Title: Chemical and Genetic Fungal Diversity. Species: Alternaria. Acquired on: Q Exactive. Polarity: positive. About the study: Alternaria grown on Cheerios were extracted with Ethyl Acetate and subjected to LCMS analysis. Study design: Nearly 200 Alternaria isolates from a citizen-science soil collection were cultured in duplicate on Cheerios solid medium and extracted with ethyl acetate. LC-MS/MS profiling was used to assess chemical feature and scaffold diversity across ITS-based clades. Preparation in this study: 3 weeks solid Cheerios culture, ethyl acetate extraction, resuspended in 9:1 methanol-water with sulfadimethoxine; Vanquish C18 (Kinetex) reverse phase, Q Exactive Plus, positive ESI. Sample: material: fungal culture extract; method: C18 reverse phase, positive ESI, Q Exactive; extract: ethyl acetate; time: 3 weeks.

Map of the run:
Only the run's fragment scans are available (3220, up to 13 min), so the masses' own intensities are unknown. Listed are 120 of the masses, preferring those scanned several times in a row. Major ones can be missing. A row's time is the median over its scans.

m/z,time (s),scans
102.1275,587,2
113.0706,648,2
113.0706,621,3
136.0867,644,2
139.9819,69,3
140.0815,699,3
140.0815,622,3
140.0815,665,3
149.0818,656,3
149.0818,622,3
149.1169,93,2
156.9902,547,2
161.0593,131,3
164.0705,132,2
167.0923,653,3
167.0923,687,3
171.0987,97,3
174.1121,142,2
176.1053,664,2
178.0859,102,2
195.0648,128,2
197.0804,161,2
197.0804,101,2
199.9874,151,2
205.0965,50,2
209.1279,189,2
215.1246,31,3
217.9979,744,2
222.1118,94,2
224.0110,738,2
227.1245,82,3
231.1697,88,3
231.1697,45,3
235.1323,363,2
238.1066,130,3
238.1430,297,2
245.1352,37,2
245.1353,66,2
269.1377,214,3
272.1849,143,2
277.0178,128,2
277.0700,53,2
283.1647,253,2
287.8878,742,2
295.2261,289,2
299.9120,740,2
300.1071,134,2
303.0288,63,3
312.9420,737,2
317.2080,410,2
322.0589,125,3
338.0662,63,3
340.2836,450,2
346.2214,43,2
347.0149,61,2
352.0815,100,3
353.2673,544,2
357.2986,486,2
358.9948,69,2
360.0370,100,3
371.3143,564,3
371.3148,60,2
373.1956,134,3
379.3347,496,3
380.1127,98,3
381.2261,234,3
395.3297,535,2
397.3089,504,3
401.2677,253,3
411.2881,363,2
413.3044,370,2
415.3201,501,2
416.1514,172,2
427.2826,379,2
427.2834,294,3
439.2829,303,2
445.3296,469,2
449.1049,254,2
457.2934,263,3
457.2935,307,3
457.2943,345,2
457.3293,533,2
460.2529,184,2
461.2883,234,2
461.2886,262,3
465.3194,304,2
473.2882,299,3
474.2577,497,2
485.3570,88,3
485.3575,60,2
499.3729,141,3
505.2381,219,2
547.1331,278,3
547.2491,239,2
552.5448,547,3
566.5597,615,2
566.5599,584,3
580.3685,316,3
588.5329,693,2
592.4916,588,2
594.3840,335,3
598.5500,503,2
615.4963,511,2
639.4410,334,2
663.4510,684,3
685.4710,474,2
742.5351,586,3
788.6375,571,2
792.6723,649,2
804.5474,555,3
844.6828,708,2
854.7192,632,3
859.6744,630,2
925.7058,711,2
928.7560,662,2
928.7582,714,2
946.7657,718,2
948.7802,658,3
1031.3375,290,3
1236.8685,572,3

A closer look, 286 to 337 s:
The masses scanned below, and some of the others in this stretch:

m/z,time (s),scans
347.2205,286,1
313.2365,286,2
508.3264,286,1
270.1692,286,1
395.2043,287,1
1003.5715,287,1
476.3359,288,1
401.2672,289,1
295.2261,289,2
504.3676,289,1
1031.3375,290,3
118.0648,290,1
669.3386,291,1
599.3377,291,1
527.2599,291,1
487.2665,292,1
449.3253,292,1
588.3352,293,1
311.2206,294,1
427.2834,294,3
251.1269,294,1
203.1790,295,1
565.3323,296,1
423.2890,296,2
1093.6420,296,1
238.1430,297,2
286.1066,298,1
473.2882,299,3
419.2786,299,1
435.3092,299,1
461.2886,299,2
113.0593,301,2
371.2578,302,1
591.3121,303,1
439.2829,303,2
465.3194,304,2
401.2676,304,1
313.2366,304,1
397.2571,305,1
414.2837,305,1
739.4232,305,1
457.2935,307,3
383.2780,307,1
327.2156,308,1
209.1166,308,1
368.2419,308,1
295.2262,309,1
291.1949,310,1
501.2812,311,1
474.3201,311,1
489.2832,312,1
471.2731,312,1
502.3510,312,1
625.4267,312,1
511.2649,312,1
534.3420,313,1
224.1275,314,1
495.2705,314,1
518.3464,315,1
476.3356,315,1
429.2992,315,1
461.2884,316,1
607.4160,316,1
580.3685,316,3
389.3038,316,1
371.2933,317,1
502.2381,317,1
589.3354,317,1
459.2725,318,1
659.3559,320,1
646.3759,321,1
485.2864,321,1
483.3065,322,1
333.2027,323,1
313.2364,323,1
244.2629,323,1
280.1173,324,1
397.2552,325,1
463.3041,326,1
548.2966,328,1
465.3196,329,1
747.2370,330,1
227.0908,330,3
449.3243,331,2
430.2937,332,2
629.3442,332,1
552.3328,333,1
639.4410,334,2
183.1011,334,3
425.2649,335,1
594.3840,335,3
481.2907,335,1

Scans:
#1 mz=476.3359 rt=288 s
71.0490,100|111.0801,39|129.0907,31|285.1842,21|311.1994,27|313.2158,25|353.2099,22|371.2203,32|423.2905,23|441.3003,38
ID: Ion C28H46NO5+, likely [M+NH4]+ of C28H42O5; structure open.
Peak assignments: 441.3003 C28H41O4+ (H2O + NH3 lost); 313.2158 C21H29O2+ (C7H17NO3 lost); 285.1842 C19H25O2+ (C9H21NO3 lost); 129.0907 C7H13O2+; 111.0801 C7H11O+; 71.0490 C4H7O+

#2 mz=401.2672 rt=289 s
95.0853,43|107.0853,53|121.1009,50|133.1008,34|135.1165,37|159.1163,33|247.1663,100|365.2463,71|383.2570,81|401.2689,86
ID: The ion is C25H37O4+.
Peak assignments: 401.2689 C25H37O4+ (precursor); 383.2570 C25H35O3+ (H2O lost); 365.2463 C25H33O2+ (2 H2O lost); 159.1163 C12H15+; 135.1165 C10H15+; 133.1008 C10H13+; 107.0853 C8H11+; 95.0853 C7H11+

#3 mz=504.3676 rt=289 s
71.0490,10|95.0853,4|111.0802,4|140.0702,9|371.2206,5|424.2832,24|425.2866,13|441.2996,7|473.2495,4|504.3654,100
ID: Fragments with one fitting formula: 140.0702 C7H10NO2+, 111.0802 C7H11O+, 95.0853 C7H11+, 71.0490 C4H7O+.

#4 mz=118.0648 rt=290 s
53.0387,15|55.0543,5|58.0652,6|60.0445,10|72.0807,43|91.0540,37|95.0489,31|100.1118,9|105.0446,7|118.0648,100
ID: Tentative composition C8H8N+.

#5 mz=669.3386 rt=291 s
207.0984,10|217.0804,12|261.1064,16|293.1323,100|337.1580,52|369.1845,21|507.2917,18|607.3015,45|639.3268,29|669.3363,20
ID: Tentative composition C24H46N12NaO9+.
Ranked candidates for C24H46N12O9 [M+Na]+: COCN(COC)c1nc(NCOCNc2nc(N(COC)COC)nc(N(COC)COC)n2)nc(N(COC)COC)n1 (0.18); not listed (0.82)
Peak assignments: 669.3363 C24H46N12NaO9+ (precursor); 639.3268 C23H44N12NaO8+ (CH2O lost); 607.3015 C22H40N12NaO7+ (C2H6O2 lost)

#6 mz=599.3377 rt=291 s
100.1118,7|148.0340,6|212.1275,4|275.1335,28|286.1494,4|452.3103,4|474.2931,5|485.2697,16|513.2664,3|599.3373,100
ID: Fragments with one fitting formula: 100.1118 C6H14N+.

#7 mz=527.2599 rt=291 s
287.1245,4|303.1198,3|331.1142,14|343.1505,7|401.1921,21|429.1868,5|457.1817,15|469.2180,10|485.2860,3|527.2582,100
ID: Tentative composition C28H40NaO8+.
Peak assignments: 527.2582 C28H40NaO8+ (precursor); 469.2180 C25H34NaO7+ (C3H6O lost); 457.1817 C23H30NaO8+ (C5H10 lost); 429.1868 C22H30NaO7+ (C6H10O lost); 401.1921 C21H30NaO6+ (C7H10O2 lost); 343.1505 C18H24NaO5+ (C10H16O3 lost); 331.1142 C16H20NaO6+ (C12H20O2 lost); 303.1198 C15H20NaO5+; 287.1245 C15H20NaO4+

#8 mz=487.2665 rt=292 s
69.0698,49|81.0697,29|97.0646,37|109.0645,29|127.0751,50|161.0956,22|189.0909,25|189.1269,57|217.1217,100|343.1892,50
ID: Tentative composition C28H39O7+.
Peak assignments: 343.1892 C21H27O4+ (C7H12O3 lost); 217.1217 C14H17O2+; 189.1269 C13H17O+; 189.0909 C12H13O2+; 161.0956 C11H13O+; 127.0751 C7H11O2+; 109.0645 C7H9O+; 97.0646 C6H9O+; 81.0697 C6H9+; 69.0698 C5H9+

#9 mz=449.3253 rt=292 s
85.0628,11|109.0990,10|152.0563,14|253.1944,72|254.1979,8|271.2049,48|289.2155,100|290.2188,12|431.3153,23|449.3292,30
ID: Tentative composition C27H45O5+. A better scan would help confirm this.
Ranked candidates for C27H44O5 [M+H]+: CC1C2C(CC3C4CCC5CC(O)CC(O)C5(C)C4CCC32C)OC12CCC(C)(O)CO2 (0.06); Paniculogenin, CC1COC2(OC3CC4C5CC(O)C6CC(O)CCC6(C)C5CCC4(C)C3C2C)C(O)C1 (0.05); Asperagenin, CC1C2C(CC3C4CC(O)C5CC(O)CCC5(C)C4CCC32C)OC12CCC(C)(O)CO2 (0.03); not listed (0.86)
Peak assignments: 449.3292 C27H45O5+ (precursor); 431.3153 C27H43O4+ (H2O lost); 289.2155 C19H29O2+ (C8H16O3 lost); 271.2049 C19H27O+ (C8H18O4 lost)

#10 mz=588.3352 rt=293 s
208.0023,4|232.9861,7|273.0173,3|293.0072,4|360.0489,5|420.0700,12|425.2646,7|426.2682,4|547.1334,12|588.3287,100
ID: Unknown.

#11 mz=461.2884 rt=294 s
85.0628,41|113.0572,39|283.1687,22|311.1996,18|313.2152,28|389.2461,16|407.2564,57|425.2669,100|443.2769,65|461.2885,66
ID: Ion C27H41O6+, likely [M+H]+ of C27H40O6; structure open.
Peak assignments: 461.2885 C27H41O6+ (precursor); 443.2769 C27H39O5+ (H2O lost); 425.2669 C27H37O4+ (2 H2O lost); 407.2564 C27H35O3+ (3 H2O lost); 389.2461 C27H33O2+; 313.2152 C21H29O2+ (C6H12O4 lost); 311.1996 C21H27O2+ (C6H14O4 lost); 283.1687 C19H23O2+ (C8H18O4 lost)

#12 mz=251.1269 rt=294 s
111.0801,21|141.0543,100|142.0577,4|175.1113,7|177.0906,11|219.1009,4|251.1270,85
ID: Ion C14H19O4+, likely [M+H]+ of C14H18O4; structure open.
Peak assignments: 251.1270 C14H19O4+ (precursor); 177.0906 C11H13O2+ (C3H6O2 lost); 175.1113 C12H15O+ (C2H4O3 lost); 141.0543 C7H9O3+ (C7H10O lost); 111.0801 C7H11O+ (C7H8O3 lost)

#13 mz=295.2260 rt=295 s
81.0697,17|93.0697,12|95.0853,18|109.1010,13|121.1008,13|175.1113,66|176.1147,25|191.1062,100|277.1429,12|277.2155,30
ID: Ion C18H31O3+, likely [M+H]+ of C18H30O3; structure open. Some main peaks are unassigned, so the spectrum may be mixed.

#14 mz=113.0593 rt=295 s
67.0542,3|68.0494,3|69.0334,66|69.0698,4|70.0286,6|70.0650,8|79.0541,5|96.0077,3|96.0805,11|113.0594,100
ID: Fragments with one fitting formula: 79.0541 C6H7+, 70.0286 C3H4NO+, 69.0698 C5H9+, 69.0334 C4H5O+, 67.0542 C5H7+.

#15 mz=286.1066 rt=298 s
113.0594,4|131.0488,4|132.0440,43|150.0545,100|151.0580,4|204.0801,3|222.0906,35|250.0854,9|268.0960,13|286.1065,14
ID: Ion C16H16NO4+, likely [M+H]+ of C16H15NO4; structure open. Likely class: Benzene and substituted derivatives.
Ranked candidates for C16H15NO4 [M+H]+: O=C(O)c1ccccc1NCC(C(=O)O)c1ccccc1 (in silico) (0.19); not listed (0.81)
Peak assignments: 286.1065 C16H16NO4+ (precursor); 268.0960 C16H14NO3+ (H2O lost); 250.0854 C16H12NO2+ (2 H2O lost); 222.0906 C15H12NO+ (CH2O2 + H2O lost); 150.0545 C8H8NO2+ (C8H8O2 lost); 132.0440 C8H6NO+ (C8H10O3 lost); 113.0594 C6H9O2+ (C10H7NO2 lost)

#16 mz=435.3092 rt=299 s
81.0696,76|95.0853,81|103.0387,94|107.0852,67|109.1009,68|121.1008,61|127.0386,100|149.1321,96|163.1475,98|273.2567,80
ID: The ion is C26H43O5+. Likely class: Prenol lipids.
Peak assignments: 273.2567 C20H33+ (C6H10O5 lost); 163.1475 C12H19+; 149.1321 C11H17+; 127.0386 C6H7O3+; 109.1009 C8H13+; 107.0852 C8H11+; 103.0387 C4H7O3+; 95.0853 C7H11+; 81.0696 C6H9+

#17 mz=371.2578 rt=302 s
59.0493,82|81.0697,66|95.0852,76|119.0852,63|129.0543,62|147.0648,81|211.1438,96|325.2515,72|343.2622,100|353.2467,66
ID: Losses from the precursor: H2O to 353.2467, CO to 343.2622, CH2O2 to 325.2515. Fragments with one fitting formula: 147.0648 C6H11O4+, 129.0543 C6H9O3+, 119.0852 C9H11+, 95.0852 C7H11+, 81.0697 C6H9+, 59.0493 C3H7O+.

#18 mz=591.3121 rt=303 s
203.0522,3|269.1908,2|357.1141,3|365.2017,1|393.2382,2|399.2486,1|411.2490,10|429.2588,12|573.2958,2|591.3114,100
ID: Ion C30H48NaO10+, likely [M+Na]+ of C30H48O10; structure open.
Peak assignments: 591.3114 C30H48NaO10+ (precursor); 429.2588 C24H38NaO5+ (C6H10O5 lost); 411.2490 C24H36NaO4+ (C6H12O6 lost); 399.2486 C23H36NaO4+ (C7H12O6 lost); 393.2382 C24H34NaO3+ (C6H14O7 lost); 357.1141 C14H22NaO9+; 203.0522 C6H12NaO6+

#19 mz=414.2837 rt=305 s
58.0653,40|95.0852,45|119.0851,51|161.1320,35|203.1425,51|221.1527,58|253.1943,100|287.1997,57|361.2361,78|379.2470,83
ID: The ion is C22H40NO6+.
Peak assignments: 379.2470 C22H35O5+ (H2O + NH3 lost); 361.2361 C22H33O4+ (2 H2O + NH3 lost); 287.1997 C19H27O2+; 253.1943 C19H25+; 221.1527 C14H21O2+ (C8H19NO4 lost); 203.1425 C14H19O+; 161.1320 C12H17+; 119.0851 C9H11+; 95.0852 C7H11+

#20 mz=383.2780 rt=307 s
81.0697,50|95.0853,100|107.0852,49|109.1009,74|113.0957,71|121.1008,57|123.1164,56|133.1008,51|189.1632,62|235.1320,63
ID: Ion C22H39O5+, likely [M+H]+ of C22H38O5; structure open.
Peak assignments: 189.1632 C14H21+ (C8H18O5 lost); 133.1008 C10H13+; 123.1164 C9H15+; 113.0957 C7H13O+; 109.1009 C8H13+; 107.0852 C8H11+; 95.0853 C7H11+; 81.0697 C6H9+

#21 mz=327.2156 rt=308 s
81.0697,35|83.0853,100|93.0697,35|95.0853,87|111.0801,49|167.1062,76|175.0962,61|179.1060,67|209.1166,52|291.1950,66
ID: The ion is C18H31O5+.
Peak assignments: 291.1950 C18H27O3+ (2 H2O lost); 209.1166 C12H17O3+ (C6H14O2 lost); 179.1060 C11H15O2+ (C7H16O3 lost); 175.0962 C8H15O4+ (C10H16O lost); 167.1062 C10H15O2+ (C8H16O3 lost); 111.0801 C7H11O+; 95.0853 C7H11+; 93.0697 C7H9+; 83.0853 C6H11+; 81.0697 C6H9+

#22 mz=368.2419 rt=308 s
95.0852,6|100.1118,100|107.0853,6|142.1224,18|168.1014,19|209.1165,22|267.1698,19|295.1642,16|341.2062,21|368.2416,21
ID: The ion is C20H34NO5+.
Peak assignments: 368.2416 C20H34NO5+ (precursor); 209.1165 C12H17O3+ (C8H17NO2 lost); 168.1014 C9H14NO2+; 142.1224 C8H16NO+; 107.0853 C8H11+; 100.1118 C6H14N+; 95.0852 C7H11+

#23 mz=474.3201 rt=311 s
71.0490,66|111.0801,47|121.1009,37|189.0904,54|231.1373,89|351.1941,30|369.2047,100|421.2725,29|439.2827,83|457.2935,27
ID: Ion C28H44NO5+, likely [M+NH4]+ of C28H40O5; structure open.
Peak assignments: 457.2935 C28H41O5+ (NH3 lost); 439.2827 C28H39O4+ (H2O + NH3 lost); 421.2725 C28H37O3+ (2 H2O + NH3 lost); 231.1373 C15H19O2+; 189.0904 C12H13O2+; 111.0801 C7H11O+; 71.0490 C4H7O+

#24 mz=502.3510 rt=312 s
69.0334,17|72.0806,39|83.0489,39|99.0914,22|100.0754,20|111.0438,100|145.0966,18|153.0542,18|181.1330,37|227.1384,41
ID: Tentative composition C30H48NO5+.
Peak assignments: 153.0542 C8H9O3+; 111.0438 C6H7O2+; 100.0754 C5H10NO+; 83.0489 C5H7O+; 72.0806 C4H10N+; 69.0334 C4H5O+

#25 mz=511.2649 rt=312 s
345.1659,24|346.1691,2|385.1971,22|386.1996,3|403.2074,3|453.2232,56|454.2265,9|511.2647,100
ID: Ion C28H40NaO7+, likely [M+Na]+ of C28H40O7; structure open.
Peak assignments: 511.2647 C28H40NaO7+ (precursor); 453.2232 C25H34NaO6+ (C3H6O lost); 403.2074 C21H32NaO6+ (C7H8O lost); 385.1971 C21H30NaO5+ (C7H10O2 lost); 345.1659 C18H26NaO5+ (C10H14O2 lost)

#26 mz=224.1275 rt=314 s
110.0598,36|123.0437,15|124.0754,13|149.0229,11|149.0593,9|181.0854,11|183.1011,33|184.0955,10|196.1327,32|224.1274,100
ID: Tentative composition C12H18NO3+.
Peak assignments: 224.1274 C12H18NO3+ (precursor); 196.1327 C11H18NO2+ (CO lost); 184.0955 C9H14NO3+ (C3H4 lost); 183.1011 C10H15O3+ (C2H3N lost); 181.0854 C10H13O3+ (C2H5N lost); 149.0593 C9H9O2+ (C3H9NO lost); 124.0754 C7H10NO+ (C5H8O2 lost); 123.0437 C7H7O2+ (C5H11NO lost); 110.0598 C6H8NO+ (C6H10O2 lost)

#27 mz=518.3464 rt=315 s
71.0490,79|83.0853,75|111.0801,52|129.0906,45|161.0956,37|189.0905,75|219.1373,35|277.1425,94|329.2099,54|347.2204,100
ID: Formula only (level 4): ion C30H48NO6+; adduct uncertain.
Peak assignments: 347.2204 C21H31O4+ (C9H17NO2 lost); 329.2099 C21H29O3+ (C9H19NO3 lost); 277.1425 C16H21O4+; 219.1373 C14H19O2+; 189.0905 C12H13O2+; 161.0956 C11H13O+; 129.0906 C7H13O2+; 111.0801 C7H11O+; 83.0853 C6H11+; 71.0490 C4H7O+

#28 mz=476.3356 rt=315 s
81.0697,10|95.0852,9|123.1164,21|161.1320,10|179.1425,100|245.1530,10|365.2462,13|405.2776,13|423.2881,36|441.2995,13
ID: Ion C28H46NO5+, likely [M+NH4]+ of C28H42O5; structure open.
Peak assignments: 441.2995 C28H41O4+ (H2O + NH3 lost); 423.2881 C28H39O3+ (2 H2O + NH3 lost); 405.2776 C28H37O2+; 365.2462 C25H33O2+; 245.1530 C16H21O2+; 179.1425 C12H19O+; 161.1320 C12H17+; 123.1164 C9H15+; 95.0852 C7H11+; 81.0697 C6H9+

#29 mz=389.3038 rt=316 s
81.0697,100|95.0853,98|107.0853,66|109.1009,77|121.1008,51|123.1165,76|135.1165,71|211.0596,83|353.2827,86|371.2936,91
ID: The ion is C25H41O3+.
Peak assignments: 371.2936 C25H39O2+ (H2O lost); 353.2827 C25H37O+ (2 H2O lost); 135.1165 C10H15+; 123.1165 C9H15+; 109.1009 C8H13+; 107.0853 C8H11+; 95.0853 C7H11+; 81.0697 C6H9+

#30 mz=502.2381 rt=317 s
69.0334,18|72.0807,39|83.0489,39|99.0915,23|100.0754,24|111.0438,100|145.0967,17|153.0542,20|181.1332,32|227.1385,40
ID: Tentative formulas, best first: C22H36N3O10+ 0.63. The first would be C22H35N3O10 as [M+H]+. Under C22H36N3O10+: assigned product ions: 227.1385 C11H19N2O3+, 181.1332 C10H17N2O+, 153.0542 C8H9O3+, 145.0967 C6H13N2O2+, 111.0438 C6H7O2+, 100.0754 C5H10NO+, 99.0915 C5H11N2+, 83.0489 C5H7O+, 72.0807 C4H10N+, 69.0334 C4H5O+.

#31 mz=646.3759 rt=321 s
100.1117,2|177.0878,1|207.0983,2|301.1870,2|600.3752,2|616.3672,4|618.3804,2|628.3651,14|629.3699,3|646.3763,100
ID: Ion C31H53N5NaO8+, likely [M+Na]+ of C31H53N5O8; structure open. Likely class: Peptidomimetics.
Peak assignments: 646.3763 C31H53N5NaO8+ (precursor); 628.3651 C31H51N5NaO7+ (H2O lost); 618.3804 C30H53N5NaO7+ (CO lost); 616.3672 C30H51N5NaO7+ (CH2O lost); 207.0983 C10H16NaO3+; 177.0878 C9H14NaO2+; 100.1117 C6H14N+

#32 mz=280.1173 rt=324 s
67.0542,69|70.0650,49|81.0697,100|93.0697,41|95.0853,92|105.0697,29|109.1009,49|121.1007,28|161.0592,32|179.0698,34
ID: Tentative composition C14H18NO5+.
Ranked candidates for C14H17NO5 [M+H]+: C=C1C(O)C2(C(=O)N1OC)C(=CCC)C=CC(=O)C2O (0.20); not listed (0.80)
Peak assignments: 179.0698 C10H11O3+ (C4H7NO2 lost); 161.0592 C10H9O2+ (C4H9NO3 lost); 109.1009 C8H13+ (C6H5NO5 lost); 105.0697 C8H9+ (C6H9NO5 lost); 95.0853 C7H11+ (C7H7NO5 lost); 93.0697 C7H9+ (C7H9NO5 lost); 81.0697 C6H9+ (C8H9NO5 lost); 70.0650 C4H8N+; 67.0542 C5H7+

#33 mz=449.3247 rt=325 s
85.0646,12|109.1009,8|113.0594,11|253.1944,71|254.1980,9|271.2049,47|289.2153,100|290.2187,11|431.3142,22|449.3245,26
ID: The ion is C27H45O5+. Likely class: Steroids and steroid derivatives.
Peak assignments: 449.3245 C27H45O5+ (precursor); 431.3142 C27H43O4+ (H2O lost); 289.2153 C19H29O2+ (C8H16O3 lost); 271.2049 C19H27O+ (C8H18O4 lost); 113.0594 C6H9O2+; 109.1009 C8H13+; 85.0646 C5H9O+

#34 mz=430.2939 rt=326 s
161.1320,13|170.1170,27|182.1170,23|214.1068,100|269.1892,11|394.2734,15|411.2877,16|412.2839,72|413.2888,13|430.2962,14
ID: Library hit: n1(C)c(O)c(C(=O)C2C3C(C)CC(C)CC3C=CC2C2(C)OC2C)c(O)c1C(C)CC; C26H39NO4; [M+H]+.
Peak assignments: 430.2962 C26H40NO4+ (precursor); 412.2839 C26H38NO3+ (H2O lost); 394.2734 C26H36NO2+ (2 H2O lost); 214.1068 C10H16NO4+; 182.1170 C10H16NO2+; 170.1170 C9H16NO2+; 161.1320 C12H17+

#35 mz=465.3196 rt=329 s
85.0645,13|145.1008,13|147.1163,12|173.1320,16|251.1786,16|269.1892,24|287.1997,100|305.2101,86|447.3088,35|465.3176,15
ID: The ion is C27H45O6+. Likely class: Steroids and steroid derivatives.
Peak assignments: 465.3176 C27H45O6+ (precursor); 447.3088 C27H43O5+ (H2O lost); 305.2101 C19H29O3+ (C8H16O3 lost); 287.1997 C19H27O2+ (C8H18O4 lost); 251.1786 C19H23+; 173.1320 C13H17+; 147.1163 C11H15+; 145.1008 C11H13+; 85.0645 C5H9O+

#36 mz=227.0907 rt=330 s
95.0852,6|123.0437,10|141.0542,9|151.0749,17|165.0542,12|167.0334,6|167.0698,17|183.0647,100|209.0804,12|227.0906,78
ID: Ion C11H15O5+, likely [M+H]+ of C11H14O5; structure open.
Ranked candidates for C11H14O5 [M+H]+: pyrenocine B, COc1cc(=O)oc(C)c1C(=O)CC(C)O (0.26); Cc1c(O)c2c(oc1=O)C(C)(O)C(C)OC2 (0.04); not listed (0.70)
Peak assignments: 227.0906 C11H15O5+ (precursor); 209.0804 C11H13O4+ (H2O lost); 183.0647 C9H11O4+ (C2H4O lost); 167.0698 C9H11O3+ (C2H4O2 lost); 167.0334 C8H7O4+ (C3H8O lost); 165.0542 C9H9O3+ (C2H6O2 lost); 151.0749 C9H11O2+ (C2H4O3 lost); 141.0542 C7H9O3+ (C4H6O2 lost); 123.0437 C7H7O2+ (C4H8O3 lost); 95.0852 C7H11+ (C4H4O5 lost)

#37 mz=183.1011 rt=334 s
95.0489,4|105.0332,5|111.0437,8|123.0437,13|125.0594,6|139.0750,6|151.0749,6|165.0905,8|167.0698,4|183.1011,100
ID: The ion is C10H15O3+.
Peak assignments: 183.1011 C10H15O3+ (precursor); 167.0698 C9H11O3+ (CH4 lost); 165.0905 C10H13O2+ (H2O lost); 151.0749 C9H11O2+ (CH4O lost); 139.0750 C8H11O2+ (C2H4O lost); 125.0594 C7H9O2+ (C3H6O lost); 123.0437 C7H7O2+ (C3H8O lost); 111.0437 C6H7O2+ (C4H8O lost); 105.0332 C7H5O+; 95.0489 C6H7O+ (C4H8O2 lost)

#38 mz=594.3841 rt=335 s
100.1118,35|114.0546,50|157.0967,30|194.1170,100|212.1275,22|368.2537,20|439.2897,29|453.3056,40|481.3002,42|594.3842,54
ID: The ion is C30H52N5O7+. Likely class: Peptidomimetics.
Peak assignments: 594.3842 C30H52N5O7+ (precursor); 481.3002 C24H41N4O6+ (C6H11NO lost); 453.3056 C23H41N4O5+ (C7H11NO2 lost); 439.2897 C22H39N4O5+ (C8H13NO2 lost); 368.2537 C19H34N3O4+; 212.1275 C11H18NO3+; 194.1170 C11H16NO2+; 157.0967 C7H13N2O2+; 114.0546 C5H8NO2+; 100.1118 C6H14N+

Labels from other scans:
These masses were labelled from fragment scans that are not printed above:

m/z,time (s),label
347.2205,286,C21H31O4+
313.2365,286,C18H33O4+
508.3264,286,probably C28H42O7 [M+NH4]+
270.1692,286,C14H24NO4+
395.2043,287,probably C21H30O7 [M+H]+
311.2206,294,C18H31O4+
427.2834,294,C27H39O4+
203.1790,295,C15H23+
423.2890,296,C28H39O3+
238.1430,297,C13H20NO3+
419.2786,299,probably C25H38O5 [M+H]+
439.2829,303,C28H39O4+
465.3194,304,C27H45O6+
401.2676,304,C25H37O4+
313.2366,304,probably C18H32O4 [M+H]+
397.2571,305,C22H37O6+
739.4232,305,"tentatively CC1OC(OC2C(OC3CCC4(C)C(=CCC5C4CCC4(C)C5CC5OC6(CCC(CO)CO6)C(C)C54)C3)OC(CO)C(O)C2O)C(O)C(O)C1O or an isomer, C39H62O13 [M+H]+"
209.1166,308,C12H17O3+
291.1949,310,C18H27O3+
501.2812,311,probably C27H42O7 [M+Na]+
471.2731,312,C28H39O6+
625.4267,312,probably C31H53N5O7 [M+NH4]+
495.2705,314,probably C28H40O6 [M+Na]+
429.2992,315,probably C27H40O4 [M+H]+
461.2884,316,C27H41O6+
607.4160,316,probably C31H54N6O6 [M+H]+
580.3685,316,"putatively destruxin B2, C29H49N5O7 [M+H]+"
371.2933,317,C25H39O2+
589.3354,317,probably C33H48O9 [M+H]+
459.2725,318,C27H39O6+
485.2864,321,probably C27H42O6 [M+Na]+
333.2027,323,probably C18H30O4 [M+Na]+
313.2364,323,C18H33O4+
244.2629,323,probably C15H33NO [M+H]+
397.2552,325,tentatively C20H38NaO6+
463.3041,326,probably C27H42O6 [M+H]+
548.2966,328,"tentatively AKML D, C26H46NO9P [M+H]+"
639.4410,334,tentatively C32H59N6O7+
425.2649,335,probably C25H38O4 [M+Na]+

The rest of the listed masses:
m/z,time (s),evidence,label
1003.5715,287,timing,probably [2M+Na]+ of the molecule that gives 508.3264 (C28H42O7)
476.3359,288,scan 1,probably C28H42O5 [M+NH4]+
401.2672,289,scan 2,C25H37O4+
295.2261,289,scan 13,probably C18H30O3 [M+H]+ (the spectrum may be mixed)
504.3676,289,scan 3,no label
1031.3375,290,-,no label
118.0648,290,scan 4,tentatively C8H8N+
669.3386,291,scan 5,tentatively C24H46N12NaO9+
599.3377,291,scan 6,no label
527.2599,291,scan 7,tentatively C28H40NaO8+
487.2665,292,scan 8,tentatively C28H39O7+
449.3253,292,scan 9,tentatively C27H45O5+
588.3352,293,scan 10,no label
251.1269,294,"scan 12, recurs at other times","probably C14H18O4 [M+H]+ (perhaps background, or a peak's tail)"
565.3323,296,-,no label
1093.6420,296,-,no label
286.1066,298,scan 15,probably C16H15NO4 [M+H]+
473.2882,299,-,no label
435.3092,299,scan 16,C26H43O5+
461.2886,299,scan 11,probably C27H40O6 [M+H]+
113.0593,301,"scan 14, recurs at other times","no label (perhaps background, or a peak's tail)"
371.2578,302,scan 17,no label
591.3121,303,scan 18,probably C30H48O10 [M+Na]+
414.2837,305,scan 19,C22H40NO6+
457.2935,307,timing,probably [M+H]+ of the molecule that gives 474.3201 (C28H40O5)
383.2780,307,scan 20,probably C22H38O5 [M+H]+
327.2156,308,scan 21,C18H31O5+
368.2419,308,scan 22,C20H34NO5+
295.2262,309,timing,probably [M+H-H2O]+ of the molecule that gives 313.2366 (C18H32O4)
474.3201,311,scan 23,probably C28H40O5 [M+NH4]+
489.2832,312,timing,probably [M+H]+ of the molecule that gives 511.2649 (C28H40O7)
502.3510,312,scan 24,tentatively C30H48NO5+
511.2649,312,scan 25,probably C28H40O7 [M+Na]+
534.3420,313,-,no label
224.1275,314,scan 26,tentatively C12H18NO3+
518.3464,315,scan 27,C30H48NO6+
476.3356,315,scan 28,probably C28H42O5 [M+NH4]+
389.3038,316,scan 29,C25H41O3+
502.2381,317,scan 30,no label
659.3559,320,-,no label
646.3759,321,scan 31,probably C31H53N5O8 [M+Na]+
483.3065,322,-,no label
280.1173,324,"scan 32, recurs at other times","tentatively C14H18NO5+ (perhaps background, or a peak's tail)"
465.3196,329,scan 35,C27H45O6+
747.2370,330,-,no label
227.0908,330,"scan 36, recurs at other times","probably C11H14O5 [M+H]+ (perhaps background, or a peak's tail)"
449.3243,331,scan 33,C27H45O5+
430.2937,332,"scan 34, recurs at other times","putatively CCC(C)c1c(O)c(C(=O)C2C3C(C)CC(C)CC3C=CC2C2(C)OC2C)c(O)n1C, C26H39NO4 [M+H]+ (perhaps background, or a peak's tail)"
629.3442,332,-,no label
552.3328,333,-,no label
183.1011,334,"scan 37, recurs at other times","C10H15O3+ (perhaps background, or a peak's tail)"
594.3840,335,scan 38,C30H52N5O7+
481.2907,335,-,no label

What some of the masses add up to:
- At 286 s, 2 masses probably come from one molecule, C28H42O7: 508.3264 [M+NH4]+ and 1003.5715 [2M+Na]+.
- At 304 s, 2 masses probably come from one molecule, C18H32O4: 313.2366 [M+H]+ and 295.2262 [M+H-H2O]+.
- At 311 s, 2 masses probably come from one molecule, C28H40O5: 474.3201 [M+NH4]+ and 457.2935 [M+H]+.
- At 312 s, 2 masses probably come from one molecule, C28H40O7: 511.2649 [M+Na]+ and 489.2832 [M+H]+.